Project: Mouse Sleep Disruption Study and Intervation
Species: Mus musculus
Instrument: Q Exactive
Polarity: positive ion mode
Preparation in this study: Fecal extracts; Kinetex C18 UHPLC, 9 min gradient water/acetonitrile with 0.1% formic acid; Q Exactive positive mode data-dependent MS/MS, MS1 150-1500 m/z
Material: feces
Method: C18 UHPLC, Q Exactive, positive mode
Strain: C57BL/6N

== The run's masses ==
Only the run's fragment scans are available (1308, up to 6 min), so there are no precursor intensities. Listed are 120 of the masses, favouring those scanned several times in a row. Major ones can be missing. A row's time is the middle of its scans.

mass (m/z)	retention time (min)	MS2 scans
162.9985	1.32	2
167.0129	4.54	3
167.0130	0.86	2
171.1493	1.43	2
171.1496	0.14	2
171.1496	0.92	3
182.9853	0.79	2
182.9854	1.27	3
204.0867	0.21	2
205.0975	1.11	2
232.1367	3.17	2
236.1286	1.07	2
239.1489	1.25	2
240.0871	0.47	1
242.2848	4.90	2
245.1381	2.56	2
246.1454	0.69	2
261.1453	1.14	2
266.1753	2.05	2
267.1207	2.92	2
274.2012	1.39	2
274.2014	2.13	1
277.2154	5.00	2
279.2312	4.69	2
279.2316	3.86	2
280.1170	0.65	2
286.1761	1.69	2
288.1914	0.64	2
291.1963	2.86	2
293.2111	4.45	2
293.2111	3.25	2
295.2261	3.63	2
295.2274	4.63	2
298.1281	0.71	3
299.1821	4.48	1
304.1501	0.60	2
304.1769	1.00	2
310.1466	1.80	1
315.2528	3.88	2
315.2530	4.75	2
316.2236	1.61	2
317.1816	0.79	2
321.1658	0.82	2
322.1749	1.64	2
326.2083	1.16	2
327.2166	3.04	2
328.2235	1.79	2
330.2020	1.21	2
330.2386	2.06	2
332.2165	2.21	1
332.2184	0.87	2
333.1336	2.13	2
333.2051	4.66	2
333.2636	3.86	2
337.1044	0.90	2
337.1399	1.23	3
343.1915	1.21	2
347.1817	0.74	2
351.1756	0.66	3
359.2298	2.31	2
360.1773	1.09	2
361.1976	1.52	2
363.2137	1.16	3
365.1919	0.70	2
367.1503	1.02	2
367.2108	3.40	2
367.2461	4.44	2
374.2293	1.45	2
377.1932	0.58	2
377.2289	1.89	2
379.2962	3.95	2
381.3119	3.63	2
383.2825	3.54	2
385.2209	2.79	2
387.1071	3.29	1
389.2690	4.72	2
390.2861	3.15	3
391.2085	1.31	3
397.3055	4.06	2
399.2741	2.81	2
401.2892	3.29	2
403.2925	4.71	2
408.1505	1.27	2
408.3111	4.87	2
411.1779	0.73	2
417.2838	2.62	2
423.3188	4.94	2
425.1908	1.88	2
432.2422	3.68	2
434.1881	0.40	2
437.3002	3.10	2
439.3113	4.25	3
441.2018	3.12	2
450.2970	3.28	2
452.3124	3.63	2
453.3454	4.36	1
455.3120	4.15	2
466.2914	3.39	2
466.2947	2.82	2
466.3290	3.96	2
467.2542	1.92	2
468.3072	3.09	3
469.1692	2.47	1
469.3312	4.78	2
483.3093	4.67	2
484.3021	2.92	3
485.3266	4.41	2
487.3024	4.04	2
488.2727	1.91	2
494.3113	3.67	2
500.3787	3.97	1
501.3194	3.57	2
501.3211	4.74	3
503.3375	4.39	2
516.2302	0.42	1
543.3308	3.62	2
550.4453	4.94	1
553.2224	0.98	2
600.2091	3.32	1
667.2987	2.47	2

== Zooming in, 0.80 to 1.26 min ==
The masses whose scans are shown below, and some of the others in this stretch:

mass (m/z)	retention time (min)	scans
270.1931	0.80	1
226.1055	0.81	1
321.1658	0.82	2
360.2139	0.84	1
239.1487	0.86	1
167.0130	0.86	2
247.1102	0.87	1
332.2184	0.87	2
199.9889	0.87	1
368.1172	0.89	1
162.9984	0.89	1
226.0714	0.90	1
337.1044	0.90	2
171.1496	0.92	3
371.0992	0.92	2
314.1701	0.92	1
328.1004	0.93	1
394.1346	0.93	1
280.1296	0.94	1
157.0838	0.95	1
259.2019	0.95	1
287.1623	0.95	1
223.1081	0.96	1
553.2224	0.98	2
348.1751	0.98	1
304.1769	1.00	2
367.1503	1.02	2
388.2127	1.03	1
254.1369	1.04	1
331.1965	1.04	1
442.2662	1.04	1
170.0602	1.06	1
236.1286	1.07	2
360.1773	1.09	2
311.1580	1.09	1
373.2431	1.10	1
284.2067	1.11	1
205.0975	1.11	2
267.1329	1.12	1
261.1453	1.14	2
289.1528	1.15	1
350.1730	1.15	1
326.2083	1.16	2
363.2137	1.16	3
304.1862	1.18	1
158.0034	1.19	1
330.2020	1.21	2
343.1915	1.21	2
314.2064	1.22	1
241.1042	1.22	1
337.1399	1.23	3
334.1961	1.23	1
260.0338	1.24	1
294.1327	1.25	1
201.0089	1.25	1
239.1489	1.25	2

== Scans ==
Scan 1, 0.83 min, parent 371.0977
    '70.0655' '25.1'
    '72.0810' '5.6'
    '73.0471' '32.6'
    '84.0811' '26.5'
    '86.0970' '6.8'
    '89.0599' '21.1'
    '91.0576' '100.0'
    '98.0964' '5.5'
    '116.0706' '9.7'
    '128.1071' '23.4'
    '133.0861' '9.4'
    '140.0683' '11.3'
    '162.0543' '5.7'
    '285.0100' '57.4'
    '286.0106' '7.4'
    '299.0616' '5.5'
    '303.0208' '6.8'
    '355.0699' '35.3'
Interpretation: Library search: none. No formula scored well. Low-mass fragments fit 116.0706 C5H10NO2+, 98.0964 C6H12N+, 89.0599 C4H9O2+, 86.0970 C5H12N+, 84.0811 C5H10N+, 72.0810 C4H10N+, 70.0655 C4H8N+. Commonly read as 89.0599 (polyethylene glycol unit), 84.0811 (lysine or pipecolate immonium), 70.0655 (proline immonium), though other structures fit.

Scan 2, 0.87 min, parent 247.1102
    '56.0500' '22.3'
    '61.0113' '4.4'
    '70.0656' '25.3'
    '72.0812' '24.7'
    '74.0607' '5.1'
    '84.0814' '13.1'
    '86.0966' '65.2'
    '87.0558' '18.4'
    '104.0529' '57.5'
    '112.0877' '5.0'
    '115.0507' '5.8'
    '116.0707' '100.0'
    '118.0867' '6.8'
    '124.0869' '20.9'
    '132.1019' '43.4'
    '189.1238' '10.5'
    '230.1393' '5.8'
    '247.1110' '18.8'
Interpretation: [M+H]+ of C10H18N2O3S; a weak lead is Methionylproline, CSCCC(N)C(=O)N1CCCC1C(=O)O or something close to it. Estimated probability 0.70.
Peak assignments: 56.0500 = C3H6N+ | 61.0113 = C2H5S+ | 70.0656 = C4H8N+ | 72.0812 = C4H10N+ | 74.0607 = C3H8NO+ | 84.0814 = C5H10N+ | 86.0966 = C5H12N+ | 87.0558 = C3H7N2O+ | 104.0529 = C4H10NS+ | 115.0507 = C4H7N2O2+ | 116.0707 = C5H10NO2+ | 118.0867 = C5H12NO2+ | 132.1019 = C6H14NO2+ | 189.1238 = C8H17N2O3+ | 247.1110 = C10H19N2O3S+ (precursor)

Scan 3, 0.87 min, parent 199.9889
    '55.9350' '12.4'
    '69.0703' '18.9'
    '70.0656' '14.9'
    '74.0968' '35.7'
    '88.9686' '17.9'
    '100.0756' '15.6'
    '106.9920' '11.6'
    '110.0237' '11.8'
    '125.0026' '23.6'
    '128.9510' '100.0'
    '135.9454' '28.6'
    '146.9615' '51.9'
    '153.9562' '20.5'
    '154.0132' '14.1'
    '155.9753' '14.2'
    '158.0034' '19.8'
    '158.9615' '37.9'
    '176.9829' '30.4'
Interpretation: Reads as inorganic or metal-containing ion. Estimated probability 0.80.

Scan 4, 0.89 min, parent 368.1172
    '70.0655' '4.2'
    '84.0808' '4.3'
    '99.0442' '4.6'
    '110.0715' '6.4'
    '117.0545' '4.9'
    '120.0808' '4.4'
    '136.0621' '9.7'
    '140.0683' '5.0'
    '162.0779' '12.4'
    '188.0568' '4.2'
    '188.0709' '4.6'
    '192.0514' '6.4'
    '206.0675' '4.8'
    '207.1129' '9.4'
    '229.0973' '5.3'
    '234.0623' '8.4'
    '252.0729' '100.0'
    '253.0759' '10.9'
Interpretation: C14H18N5O7+; most likely C14H17N5O7 as [M+H]+. No structure assigned. Estimated probability 0.97.
Possible structures for C14H17N5O7 [M+H]+ (probability): O=C(O)CC(Nc1ncnc2c1ncn2C1CC(O)C(CO)O1)C(=O)O (in silico): 21% | not listed: 79%
Peak assignments: 70.0655 = C4H8N+ | 84.0808 = C5H10N+ | 99.0442 = C5H7O2+ | 110.0715 = C5H8N3+ | 117.0545 = C5H9O3+ | 120.0808 = C8H10N+ | 136.0621 = C5H6N5+ | 162.0779 = C7H8N5+ | 188.0568 = C8H6N5O+ | 188.0709 = C11H10NO2+ | 206.0675 = C8H8N5O2+ | 207.1129 = C11H15N2O2+ | 229.0973 = C13H13N2O2+ | 252.0729 = C9H10N5O4+

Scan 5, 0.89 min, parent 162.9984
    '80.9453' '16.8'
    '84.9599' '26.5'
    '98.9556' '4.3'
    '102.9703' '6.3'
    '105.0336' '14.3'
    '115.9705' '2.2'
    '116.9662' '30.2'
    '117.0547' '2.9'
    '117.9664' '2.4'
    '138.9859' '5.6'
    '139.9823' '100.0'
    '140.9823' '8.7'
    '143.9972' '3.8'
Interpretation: Reads as inorganic or metal-containing ion. Estimated probability 0.80.

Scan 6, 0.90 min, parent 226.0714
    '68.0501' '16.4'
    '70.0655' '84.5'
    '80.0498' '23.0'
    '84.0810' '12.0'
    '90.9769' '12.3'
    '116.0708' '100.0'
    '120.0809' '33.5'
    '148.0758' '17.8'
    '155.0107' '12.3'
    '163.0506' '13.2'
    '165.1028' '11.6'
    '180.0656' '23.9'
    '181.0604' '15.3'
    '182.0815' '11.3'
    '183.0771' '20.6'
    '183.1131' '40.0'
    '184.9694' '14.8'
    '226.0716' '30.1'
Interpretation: C10H12NO5+; most likely C10H11NO5 as [M+H]+. No structure assigned.

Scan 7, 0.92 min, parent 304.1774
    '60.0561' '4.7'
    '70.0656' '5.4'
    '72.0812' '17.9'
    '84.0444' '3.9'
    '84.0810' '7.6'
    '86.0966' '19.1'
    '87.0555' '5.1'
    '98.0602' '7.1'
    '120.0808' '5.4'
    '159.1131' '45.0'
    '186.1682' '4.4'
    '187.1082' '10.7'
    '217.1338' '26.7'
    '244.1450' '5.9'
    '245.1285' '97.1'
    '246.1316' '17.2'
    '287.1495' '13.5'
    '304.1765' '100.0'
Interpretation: [M+H]+ of C15H21N5O2; probably N=C(N)NCCCC1NC(=O)C(Cc2ccccc2)NC1=O or a near isomer. Estimated probability 0.73.
Peak assignments: 70.0656 = C4H8N+ | 72.0812 = C4H10N+ | 84.0444 = C4H6NO+ | 84.0810 = C5H10N+ | 86.0966 = C5H12N+ | 87.0555 = C3H7N2O+ | 98.0602 = C5H8NO+ | 120.0808 = C8H10N+ | 159.1131 = C7H15N2O2+ | 217.1338 = C13H17N2O+ | 244.1450 = C14H18N3O+ | 245.1285 = C14H17N2O2+ | 287.1495 = C15H19N4O2+ | 304.1765 = C15H22N5O2+ (precursor)

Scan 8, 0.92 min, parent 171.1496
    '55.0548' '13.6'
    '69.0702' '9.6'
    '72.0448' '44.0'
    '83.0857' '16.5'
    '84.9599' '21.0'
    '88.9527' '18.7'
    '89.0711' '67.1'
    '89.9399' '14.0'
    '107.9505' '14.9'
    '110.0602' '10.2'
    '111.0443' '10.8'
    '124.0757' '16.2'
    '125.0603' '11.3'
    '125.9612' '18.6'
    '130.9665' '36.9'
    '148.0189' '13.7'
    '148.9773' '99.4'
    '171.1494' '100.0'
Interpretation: Tentative composition C9H19N2O+. Some main peaks are unassigned, so the spectrum may be mixed.

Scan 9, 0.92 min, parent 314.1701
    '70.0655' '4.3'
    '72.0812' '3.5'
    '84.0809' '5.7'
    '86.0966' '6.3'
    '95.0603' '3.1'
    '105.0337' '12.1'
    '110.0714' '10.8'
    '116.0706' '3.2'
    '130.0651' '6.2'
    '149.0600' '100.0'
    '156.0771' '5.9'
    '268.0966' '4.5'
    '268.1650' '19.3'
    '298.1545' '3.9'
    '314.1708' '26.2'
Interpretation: Tentative composition C14H24N3O5+. This ion alone may not settle the call. Estimated probability 0.76.
Peak assignments: 70.0655 = C4H8N+ | 84.0809 = C5H10N+ | 86.0966 = C5H12N+ | 105.0337 = C7H5O+ | 110.0714 = C5H8N3+ | 130.0651 = C9H8N+ | 149.0600 = C9H9O2+ | 156.0771 = C6H10N3O2+ | 268.1650 = C13H22N3O3+ | 314.1708 = C14H24N3O5+ (precursor)

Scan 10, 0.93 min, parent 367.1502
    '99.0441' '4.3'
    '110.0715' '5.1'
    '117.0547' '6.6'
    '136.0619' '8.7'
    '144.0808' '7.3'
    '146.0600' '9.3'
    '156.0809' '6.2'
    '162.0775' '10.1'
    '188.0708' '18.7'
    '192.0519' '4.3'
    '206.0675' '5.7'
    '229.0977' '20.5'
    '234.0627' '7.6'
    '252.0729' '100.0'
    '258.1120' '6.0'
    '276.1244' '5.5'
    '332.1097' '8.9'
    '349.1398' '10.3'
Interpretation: [M+H]+ of C17H22N2O7; a weak lead is 1-beta-D-Glucopyranosyl-L-tryptophan, NC(Cc1cn(C2OC(CO)C(O)C(O)C2O)c2ccccc12)C(=O)O or something close to it. Estimated probability 0.70.
Possible structures for C17H22N2O7 [M+H]+ (probability): 1-beta-D-Glucopyranosyl-L-tryptophan, NC(Cc1cn(C2OC(CO)C(O)C(O)C2O)c2ccccc12)C(=O)O: 16% | Tryptophan 2-C-mannoside, NC(Cc1c(C2OC(CO)C(O)C(O)C2O)[nH]c2ccccc12)C(=O)O: 11% | not listed: 73%
Peak assignments: 99.0441 = C5H7O2+ | 117.0547 = C5H9O3+ | 144.0808 = C10H10N+ | 146.0600 = C9H8NO+ | 156.0809 = C11H10N+ | 188.0708 = C11H10NO2+ | 206.0675 = C7H12NO6+ | 229.0977 = C13H13N2O2+ | 252.0729 = C11H12N2O5+• | 258.1120 = C15H16NO3+ | 276.1244 = C15H18NO4+ | 349.1398 = C17H21N2O6+

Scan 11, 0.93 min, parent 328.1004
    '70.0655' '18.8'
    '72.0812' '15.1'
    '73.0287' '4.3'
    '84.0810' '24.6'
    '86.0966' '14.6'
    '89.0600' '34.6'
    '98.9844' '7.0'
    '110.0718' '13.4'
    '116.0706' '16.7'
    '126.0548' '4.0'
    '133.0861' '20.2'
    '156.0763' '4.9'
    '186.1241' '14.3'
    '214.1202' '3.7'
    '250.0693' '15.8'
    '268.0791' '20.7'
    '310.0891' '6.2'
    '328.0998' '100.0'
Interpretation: Tentative composition C12H19NNaO8+. Estimated probability 0.57.
Peak assignments: 70.0655 = C4H8N+ | 72.0812 = C4H10N+ | 73.0287 = C3H5O2+ | 84.0810 = C5H10N+ | 86.0966 = C5H12N+ | 89.0600 = C4H9O2+ | 116.0706 = C5H10NO2+ | 126.0548 = C6H8NO2+ | 133.0861 = C6H13O3+ | 250.0693 = C10H13NNaO5+ | 268.0791 = C10H15NNaO6+ | 310.0891 = C12H17NNaO7+ | 328.0998 = C12H19NNaO8+ (precursor)

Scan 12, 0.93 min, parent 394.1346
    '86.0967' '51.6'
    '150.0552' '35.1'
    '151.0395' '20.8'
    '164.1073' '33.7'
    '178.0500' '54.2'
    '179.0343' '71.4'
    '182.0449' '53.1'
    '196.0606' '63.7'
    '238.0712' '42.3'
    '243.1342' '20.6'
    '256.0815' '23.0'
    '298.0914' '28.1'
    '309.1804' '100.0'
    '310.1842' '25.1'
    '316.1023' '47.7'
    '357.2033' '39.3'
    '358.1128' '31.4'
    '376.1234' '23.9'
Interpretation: C15H24NO11+; most likely C15H23NO11 as [M+H]+. No structure assigned. Estimated probability 0.99.
Possible structures for C15H23NO11 [M+H]+ (probability): CC(=O)NC1C(O)CC(O)(C(=O)O)OC1C(OC(C)=O)C(O)COC(C)=O: 23% | CC(=O)NC1C(O)CC(O)(C(=O)O)OC1C(O)C(COC(C)=O)OC(C)=O: 6% | CC(=O)OCC(O)C(O)C1OC(O)(C(=O)O)C(C(C)=O)C(OC(C)=O)C1N: 4% | CC(=O)NC(C(O)CC(=O)C(=O)O)C(O)C(O)C(COC(C)=O)OC(C)=O: 4% | CC(=O)NC(C(O)CC(=O)C(=O)O)C(O)C(OC(C)=O)C(O)COC(C)=O: 4% | not listed: 59%
Peak assignments: 86.0967 = C5H12N+ | 150.0552 = C8H8NO2+ | 151.0395 = C8H7O3+ | 164.1073 = C10H14NO+ | 178.0500 = C9H8NO3+ | 179.0343 = C9H7O4+ | 182.0449 = C8H8NO4+ | 196.0606 = C9H10NO4+ | 256.0815 = C11H14NO6+ | 298.0914 = C13H16NO7+ | 316.1023 = C13H18NO8+ | 358.1128 = C15H20NO9+ | 376.1234 = C15H22NO10+

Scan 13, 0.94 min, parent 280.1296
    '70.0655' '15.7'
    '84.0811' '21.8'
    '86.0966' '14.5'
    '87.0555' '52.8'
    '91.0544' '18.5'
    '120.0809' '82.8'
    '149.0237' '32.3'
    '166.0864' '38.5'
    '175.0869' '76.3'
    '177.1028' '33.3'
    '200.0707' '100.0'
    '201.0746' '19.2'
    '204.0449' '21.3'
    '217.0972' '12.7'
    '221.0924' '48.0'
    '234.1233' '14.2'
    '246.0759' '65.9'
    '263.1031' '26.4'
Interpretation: asparaginyl-phenylalanine, C13H17N3O4, [M+H]+, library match (level 2). SMILES NC(=O)CC(N)C(=O)NC(Cc1ccccc1)C(=O)O.
Peak assignments: 70.0655 = C4H8N+ | 84.0811 = C5H10N+ | 86.0966 = C5H12N+ | 87.0555 = C3H7N2O+ | 91.0544 = C7H7+ benzyl/tropylium | 120.0809 = C8H10N+ phenylalanine immonium | 149.0237 = C8H5O3+ | 166.0864 = C9H12NO2+ from *NC(Cc1ccccc1)C(=O)O | 175.0869 = C10H11N2O+ | 177.1028 = C10H13N2O+ | 200.0707 = C12H10NO2+ | 217.0972 = C12H13N2O2+ | 221.0924 = C11H13N2O3+ from *C(N)C(=O)NC(Cc1ccccc1)C(=O)O | 234.1233 = C12H16N3O2+ | 263.1031 = C13H15N2O4+

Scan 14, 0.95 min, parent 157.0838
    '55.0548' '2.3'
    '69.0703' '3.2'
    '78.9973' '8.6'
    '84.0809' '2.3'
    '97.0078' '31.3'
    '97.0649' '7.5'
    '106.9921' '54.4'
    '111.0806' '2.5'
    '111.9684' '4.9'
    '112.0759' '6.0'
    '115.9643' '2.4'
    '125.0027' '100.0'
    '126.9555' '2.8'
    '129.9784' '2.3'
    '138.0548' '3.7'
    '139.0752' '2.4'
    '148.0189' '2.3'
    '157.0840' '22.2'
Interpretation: Tentative composition C6H14NaO3+. A better scan would help confirm this. Some main peaks are unassigned, so the spectrum may be mixed.

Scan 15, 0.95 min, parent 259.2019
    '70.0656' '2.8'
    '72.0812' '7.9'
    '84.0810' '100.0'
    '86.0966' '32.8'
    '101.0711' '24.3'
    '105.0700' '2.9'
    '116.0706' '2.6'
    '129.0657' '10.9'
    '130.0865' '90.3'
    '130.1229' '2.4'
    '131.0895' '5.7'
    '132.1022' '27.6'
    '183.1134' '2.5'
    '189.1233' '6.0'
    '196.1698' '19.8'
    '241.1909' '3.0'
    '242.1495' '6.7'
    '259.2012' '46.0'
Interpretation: C13H27N2O3+; most likely C13H26N2O3 as [M+H]+. No structure assigned. Estimated probability 0.95.
Peak assignments: 72.0812 = C4H10N+ | 84.0810 = C5H10N+ | 86.0966 = C5H12N+ | 101.0711 = C4H9N2O+ | 129.0657 = C5H9N2O2+ | 130.0865 = C6H12NO2+ | 132.1022 = C6H14NO2+ | 189.1233 = C8H17N2O3+ | 196.1698 = C12H22NO+ | 259.2012 = C13H27N2O3+ (precursor)

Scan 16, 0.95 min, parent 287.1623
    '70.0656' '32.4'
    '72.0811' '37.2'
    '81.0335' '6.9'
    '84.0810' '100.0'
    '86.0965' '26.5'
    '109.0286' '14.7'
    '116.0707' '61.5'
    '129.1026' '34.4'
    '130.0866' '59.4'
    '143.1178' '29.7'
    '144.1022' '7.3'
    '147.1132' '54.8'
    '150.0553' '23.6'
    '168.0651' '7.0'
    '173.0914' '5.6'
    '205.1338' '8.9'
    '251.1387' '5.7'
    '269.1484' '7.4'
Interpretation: C13H23N2O5+; most likely C13H22N2O5 as [M+H]+. No structure assigned. Estimated probability 0.73. Likely class: Carboxylic acids and derivatives.
Peak assignments: 70.0656 = C4H8N+ | 72.0811 = C4H10N+ | 81.0335 = C5H5O+ | 84.0810 = C5H10N+ | 86.0965 = C5H12N+ | 109.0286 = C6H5O2+ | 116.0707 = C5H10NO2+ | 129.1026 = C6H13N2O+ | 130.0866 = C6H12NO2+ | 143.1178 = C7H15N2O+ | 144.1022 = C7H14NO2+ | 147.1132 = C6H15N2O2+ | 150.0553 = C8H8NO2+ | 168.0651 = C8H10NO3+ | 173.0914 = C7H13N2O3+ | 205.1338 = C12H17N2O+ | 251.1387 = C13H19N2O3+ | 269.1484 = C13H21N2O4+

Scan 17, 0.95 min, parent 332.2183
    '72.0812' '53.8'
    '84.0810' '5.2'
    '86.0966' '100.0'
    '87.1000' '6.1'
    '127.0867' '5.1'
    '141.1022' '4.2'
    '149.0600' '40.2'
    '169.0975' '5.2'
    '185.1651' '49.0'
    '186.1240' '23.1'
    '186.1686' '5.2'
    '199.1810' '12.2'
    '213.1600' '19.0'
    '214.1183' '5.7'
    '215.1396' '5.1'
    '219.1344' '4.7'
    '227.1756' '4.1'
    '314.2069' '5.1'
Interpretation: C15H30N3O5+; most likely C15H29N3O5 as [M+H]+. No structure assigned. Estimated probability 0.97.
Possible structures for C15H29N3O5 [M+H]+ (probability): Leu-Val-Thr, CC(C)CC(N)C(=O)NC(C(=O)NC(C(=O)O)C(C)O)C(C)C: 9% | Ile-Val-Thr, CCC(C)C(N)C(=O)NC(C(=O)NC(C(=O)O)C(C)O)C(C)C: 3% | not listed: 88%
Peak assignments: 72.0812 = C4H10N+ | 84.0810 = C5H10N+ | 86.0966 = C5H12N+ | 127.0867 = C6H11N2O+ | 141.1022 = C7H13N2O+ | 149.0600 = C9H9O2+ | 169.0975 = C8H13N2O2+ | 185.1651 = C10H21N2O+ | 186.1240 = C8H16N3O2+ | 199.1810 = C11H23N2O+ | 213.1600 = C11H21N2O2+ | 214.1183 = C9H16N3O3+ | 215.1396 = C10H19N2O3+ | 219.1344 = C9H19N2O4+ | 227.1756 = C12H23N2O2+ | 314.2069 = C15H28N3O4+

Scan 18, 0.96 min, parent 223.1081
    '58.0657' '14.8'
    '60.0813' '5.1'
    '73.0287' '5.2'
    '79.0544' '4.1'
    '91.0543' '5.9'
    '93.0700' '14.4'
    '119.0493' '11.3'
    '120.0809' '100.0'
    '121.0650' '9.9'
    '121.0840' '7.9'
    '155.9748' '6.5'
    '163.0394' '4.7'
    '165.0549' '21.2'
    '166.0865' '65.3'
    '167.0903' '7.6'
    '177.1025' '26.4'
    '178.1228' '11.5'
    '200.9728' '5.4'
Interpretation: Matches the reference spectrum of Glycyl-L-phenylalanine. Formula C11H14N2O3, ion [M+H]+, structure NCC(=O)NC(Cc1ccccc1)C(=O)O.
Peak assignments: 58.0657 = C3H8N+ | 60.0813 = C3H10N+ | 79.0544 = C6H7+ from *c1ccccc1 | 91.0543 = C7H7+ benzyl/tropylium | 93.0700 = C7H9+ from *Cc1ccccc1 | 119.0493 = C8H7O+ | 120.0809 = C8H10N+ phenylalanine immonium | 121.0650 = C8H9O+ | 163.0394 = C9H7O3+ | 165.0549 = C9H9O3+ | 166.0865 = C9H12NO2+ from *NC(Cc1ccccc1)C(=O)O | 177.1025 = C10H13N2O+

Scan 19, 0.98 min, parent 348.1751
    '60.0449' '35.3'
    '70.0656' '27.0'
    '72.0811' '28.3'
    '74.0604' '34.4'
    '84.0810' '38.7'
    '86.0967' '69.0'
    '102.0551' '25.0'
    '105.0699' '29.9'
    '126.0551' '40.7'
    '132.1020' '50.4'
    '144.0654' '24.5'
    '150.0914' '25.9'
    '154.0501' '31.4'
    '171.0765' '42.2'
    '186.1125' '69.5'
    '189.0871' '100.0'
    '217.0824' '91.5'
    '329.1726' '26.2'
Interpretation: C14H26N3O7+; most likely C14H25N3O7 as [M+H]+. No structure assigned. Estimated probability 0.95.
Peak assignments: 60.0449 = C2H6NO+ | 70.0656 = C4H8N+ | 72.0811 = C4H10N+ | 74.0604 = C3H8NO+ | 84.0810 = C5H10N+ | 86.0967 = C5H12N+ | 102.0551 = C4H8NO2+ | 105.0699 = C8H9+ | 126.0551 = C6H8NO2+ | 132.1020 = C6H14NO2+ | 144.0654 = C6H10NO3+ | 150.0914 = C9H12NO+ | 154.0501 = C7H8NO3+ | 171.0765 = C7H11N2O3+ | 186.1125 = C9H16NO3+ | 189.0871 = C7H13N2O4+ | 217.0824 = C8H13N2O5+

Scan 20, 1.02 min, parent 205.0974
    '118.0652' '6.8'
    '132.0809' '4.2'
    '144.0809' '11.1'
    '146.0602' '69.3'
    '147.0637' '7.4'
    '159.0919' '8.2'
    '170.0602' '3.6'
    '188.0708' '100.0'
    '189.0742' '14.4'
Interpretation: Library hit: Tryptophan; C11H12N2O2; [M+H]+; NC(Cc1c[nH]c2ccccc12)C(=O)O. The spectrum does not separate it from O=C(O)CNCc1c[nH]c2ccccc12.
Peak assignments: 118.0652 = C8H8N+ | 132.0809 = C9H10N+ | 144.0809 = C10H10N+ | 146.0602 = C9H8NO+ | 159.0919 = C10H11N2+ | 170.0602 = C11H8NO+ | 188.0708 = C11H10NO2+

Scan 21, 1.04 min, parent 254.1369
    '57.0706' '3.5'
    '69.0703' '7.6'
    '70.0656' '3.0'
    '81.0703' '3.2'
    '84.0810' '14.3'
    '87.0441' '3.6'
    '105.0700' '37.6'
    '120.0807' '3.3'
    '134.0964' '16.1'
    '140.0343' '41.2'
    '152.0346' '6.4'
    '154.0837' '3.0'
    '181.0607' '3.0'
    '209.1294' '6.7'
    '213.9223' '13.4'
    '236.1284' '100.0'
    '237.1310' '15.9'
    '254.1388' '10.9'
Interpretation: C13H20NO4+; most likely C13H19NO4 as [M+H]+. No structure assigned. Estimated probability 0.91.
Peak assignments: 69.0703 = C5H9+ | 84.0810 = C5H10N+ | 105.0700 = C8H9+ | 134.0964 = C9H12N+ | 140.0343 = C6H6NO3+ | 152.0346 = C7H6NO3+ | 236.1284 = C13H18NO3+ | 254.1388 = C13H20NO4+ (precursor)

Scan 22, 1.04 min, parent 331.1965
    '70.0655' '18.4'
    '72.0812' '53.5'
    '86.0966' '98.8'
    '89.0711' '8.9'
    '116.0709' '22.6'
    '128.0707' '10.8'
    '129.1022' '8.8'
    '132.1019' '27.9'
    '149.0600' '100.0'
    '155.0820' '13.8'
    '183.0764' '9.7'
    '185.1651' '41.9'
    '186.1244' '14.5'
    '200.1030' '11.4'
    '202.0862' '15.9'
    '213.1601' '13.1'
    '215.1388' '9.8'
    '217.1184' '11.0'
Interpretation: C14H27N4O5+; most likely C14H26N4O5 as [M+H]+. No structure assigned. Estimated probability 0.90.
Possible structures for C14H26N4O5 [M+H]+ (probability): Gln-Ala-Ile, CCC(C)C(NC(=O)C(C)NC(=O)C(N)CCC(N)=O)C(=O)O: 6% | Gln-Ala-Leu, CC(C)CC(NC(=O)C(C)NC(=O)C(N)CCC(N)=O)C(=O)O: 5% | not listed: 89%
Peak assignments: 70.0655 = C4H8N+ | 72.0812 = C4H10N+ | 86.0966 = C5H12N+ | 89.0711 = C3H9N2O+ | 116.0709 = C5H10NO2+ | 128.0707 = C6H10NO2+ | 129.1022 = C6H13N2O+ | 132.1019 = C6H14NO2+ | 149.0600 = C9H9O2+ | 155.0820 = C7H11N2O2+ | 183.0764 = C8H11N2O3+ | 185.1651 = C10H21N2O+ | 186.1244 = C8H16N3O2+ | 200.1030 = C8H14N3O3+ | 202.0862 = C12H12NO2+ | 213.1601 = C11H21N2O2+ | 215.1388 = C10H19N2O3+ | 217.1184 = C9H17N2O4+

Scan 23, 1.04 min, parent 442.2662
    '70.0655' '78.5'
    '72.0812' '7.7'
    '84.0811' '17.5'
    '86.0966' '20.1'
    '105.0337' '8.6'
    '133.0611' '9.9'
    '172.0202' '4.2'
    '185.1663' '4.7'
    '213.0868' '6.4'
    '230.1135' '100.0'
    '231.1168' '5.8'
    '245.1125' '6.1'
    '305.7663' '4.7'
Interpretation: C20H36N5O6+; most likely C20H35N5O6 as [M+H]+. No structure assigned. Estimated probability 0.98.
Possible structures for C20H35N5O6 [M+H]+ (probability): CC(C)CC(N)C(=O)NC(C(=O)N1CCCC1C(=O)NC(CC(N)=O)C(=O)O)C(C)C (in silico): 7% | CCC(C)C(N)C(=O)NC(C(=O)N1CCCC1C(=O)NC(CC(N)=O)C(=O)O)C(C)C (in silico): 4% | not listed: 89%
Peak assignments: 70.0655 = C4H8N+ | 72.0812 = C4H10N+ | 84.0811 = C5H10N+ | 86.0966 = C5H12N+ | 105.0337 = C7H5O+ | 133.0611 = C4H9N2O3+ | 213.0868 = C9H13N2O4+ | 230.1135 = C9H16N3O4+ | 245.1125 = C10H17N2O5+

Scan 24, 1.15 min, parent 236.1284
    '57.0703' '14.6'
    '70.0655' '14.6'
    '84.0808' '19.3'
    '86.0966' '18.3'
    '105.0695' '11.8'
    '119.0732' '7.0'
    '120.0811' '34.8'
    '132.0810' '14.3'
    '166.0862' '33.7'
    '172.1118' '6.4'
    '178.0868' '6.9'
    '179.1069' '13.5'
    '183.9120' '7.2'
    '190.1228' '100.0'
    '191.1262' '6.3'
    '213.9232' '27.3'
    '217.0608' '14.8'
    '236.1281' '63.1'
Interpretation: C13H18NO3+; most likely C13H17NO3 as [M+H]+. No structure assigned. Estimated probability 0.95.
Possible structures for C13H17NO3 [M+H]+ (probability): 2-(2-methylpropanoylamino)-3-phenylpropanoic acid, CC(C)C(=O)NC(Cc1ccccc1)C(=O)O: 8% | CC(=O)C(C)NC(Cc1ccccc1)C(=O)O (in silico): 6% | Phe-C4:0, CCCC(=O)NC(Cc1ccccc1)C(=O)O: 5% | not listed: 81%
Peak assignments: 57.0703 = C4H9+ | 70.0655 = C4H8N+ | 84.0808 = C5H10N+ | 86.0966 = C5H12N+ | 105.0695 = C8H9+ | 120.0811 = C8H10N+ | 132.0810 = C9H10N+ | 166.0862 = C9H12NO2+ | 172.1118 = C12H14N+ | 178.0868 = C10H12NO2+ | 179.1069 = C11H15O2+ | 190.1228 = C12H16NO+ | 236.1281 = C13H18NO3+ (precursor)

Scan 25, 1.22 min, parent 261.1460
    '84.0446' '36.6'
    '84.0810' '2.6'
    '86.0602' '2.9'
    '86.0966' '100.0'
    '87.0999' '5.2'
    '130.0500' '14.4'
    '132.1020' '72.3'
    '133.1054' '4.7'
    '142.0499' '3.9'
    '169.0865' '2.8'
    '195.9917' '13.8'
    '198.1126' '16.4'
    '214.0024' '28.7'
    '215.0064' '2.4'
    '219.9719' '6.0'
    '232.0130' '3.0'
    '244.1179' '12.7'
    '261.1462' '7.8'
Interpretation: Neutral formula C11H20N2O5 ([M+H]+); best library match gamma-Glutamylleucine, SMILES CC(C)CC(NC(=O)CCC(N)C(=O)O)C(=O)O. No standard was run, so an isomer is possible.
Peak assignments: 84.0446 = C4H6NO+ | 86.0602 = C4H8NO+ | 86.0966 = C5H12N+ | 130.0500 = C5H8NO3+ | 132.1020 = C6H14NO2+ | 142.0499 = C6H8NO3+ | 169.0865 = C9H13O3+ | 198.1126 = C10H16NO3+ | 244.1179 = C11H18NO5+ | 261.1462 = C11H21N2O5+ (precursor)

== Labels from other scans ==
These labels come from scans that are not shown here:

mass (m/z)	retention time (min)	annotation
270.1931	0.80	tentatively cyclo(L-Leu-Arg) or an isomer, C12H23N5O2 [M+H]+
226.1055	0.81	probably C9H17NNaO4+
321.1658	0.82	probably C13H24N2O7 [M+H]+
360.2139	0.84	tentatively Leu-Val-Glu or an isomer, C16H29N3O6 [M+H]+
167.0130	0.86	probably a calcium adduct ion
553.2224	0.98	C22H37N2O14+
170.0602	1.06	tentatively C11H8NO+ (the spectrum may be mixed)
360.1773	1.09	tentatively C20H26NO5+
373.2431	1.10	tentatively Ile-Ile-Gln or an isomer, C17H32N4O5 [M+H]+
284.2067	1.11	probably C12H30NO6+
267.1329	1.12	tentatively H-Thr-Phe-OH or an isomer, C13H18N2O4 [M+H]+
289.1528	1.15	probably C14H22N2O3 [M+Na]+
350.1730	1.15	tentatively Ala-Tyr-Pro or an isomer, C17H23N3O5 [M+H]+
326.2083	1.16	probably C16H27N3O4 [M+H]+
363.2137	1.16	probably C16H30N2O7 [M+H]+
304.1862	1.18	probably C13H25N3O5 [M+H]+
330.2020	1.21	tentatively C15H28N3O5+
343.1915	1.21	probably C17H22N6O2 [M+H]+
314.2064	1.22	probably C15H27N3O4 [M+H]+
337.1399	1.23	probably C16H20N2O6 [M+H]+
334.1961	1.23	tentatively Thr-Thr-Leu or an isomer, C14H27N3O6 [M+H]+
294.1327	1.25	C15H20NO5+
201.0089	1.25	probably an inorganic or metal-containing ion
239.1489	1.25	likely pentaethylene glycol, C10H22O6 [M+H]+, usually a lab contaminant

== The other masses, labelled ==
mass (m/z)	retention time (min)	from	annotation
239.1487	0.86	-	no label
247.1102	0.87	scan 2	tentatively Methionylproline or an isomer, C10H18N2O3S [M+H]+
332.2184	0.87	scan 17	probably C15H29N3O5 [M+H]+
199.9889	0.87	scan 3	probably an inorganic or metal-containing ion
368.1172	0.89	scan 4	probably C14H17N5O7 [M+H]+
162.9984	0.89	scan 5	probably an inorganic or metal-containing ion
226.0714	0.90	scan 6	probably C10H11NO5 [M+H]+
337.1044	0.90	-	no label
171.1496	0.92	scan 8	tentatively C9H19N2O+ (the spectrum may be mixed)
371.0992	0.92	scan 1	no label
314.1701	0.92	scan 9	tentatively C14H24N3O5+
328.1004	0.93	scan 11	tentatively C12H19NNaO8+
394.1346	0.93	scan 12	probably C15H23NO11 [M+H]+
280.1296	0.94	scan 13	putatively asparaginyl-phenylalanine, C13H17N3O4 [M+H]+
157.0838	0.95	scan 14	tentatively C6H14NaO3+ (the spectrum may be mixed)
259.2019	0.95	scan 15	probably C13H26N2O3 [M+H]+
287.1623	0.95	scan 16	probably C13H22N2O5 [M+H]+
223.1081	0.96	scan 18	putatively Glycyl-L-phenylalanine, C11H14N2O3 [M+H]+
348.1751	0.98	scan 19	probably C14H25N3O7 [M+H]+
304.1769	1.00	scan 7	likely N=C(N)NCCCC1NC(=O)C(Cc2ccccc2)NC1=O or an isomer, C15H21N5O2 [M+H]+
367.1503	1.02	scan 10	tentatively 1-beta-D-Glucopyranosyl-L-tryptophan or an isomer, C17H22N2O7 [M+H]+
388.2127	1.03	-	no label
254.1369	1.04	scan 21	probably C13H19NO4 [M+H]+
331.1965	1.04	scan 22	probably C14H26N4O5 [M+H]+
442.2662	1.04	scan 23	probably C20H35N5O6 [M+H]+
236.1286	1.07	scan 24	probably C13H17NO3 [M+H]+
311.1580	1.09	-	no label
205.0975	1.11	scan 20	putatively Tryptophan or an isomer, C11H12N2O2 [M+H]+
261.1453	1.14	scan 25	putatively gamma-Glutamylleucine or an isomer, C11H20N2O5 [M+H]+
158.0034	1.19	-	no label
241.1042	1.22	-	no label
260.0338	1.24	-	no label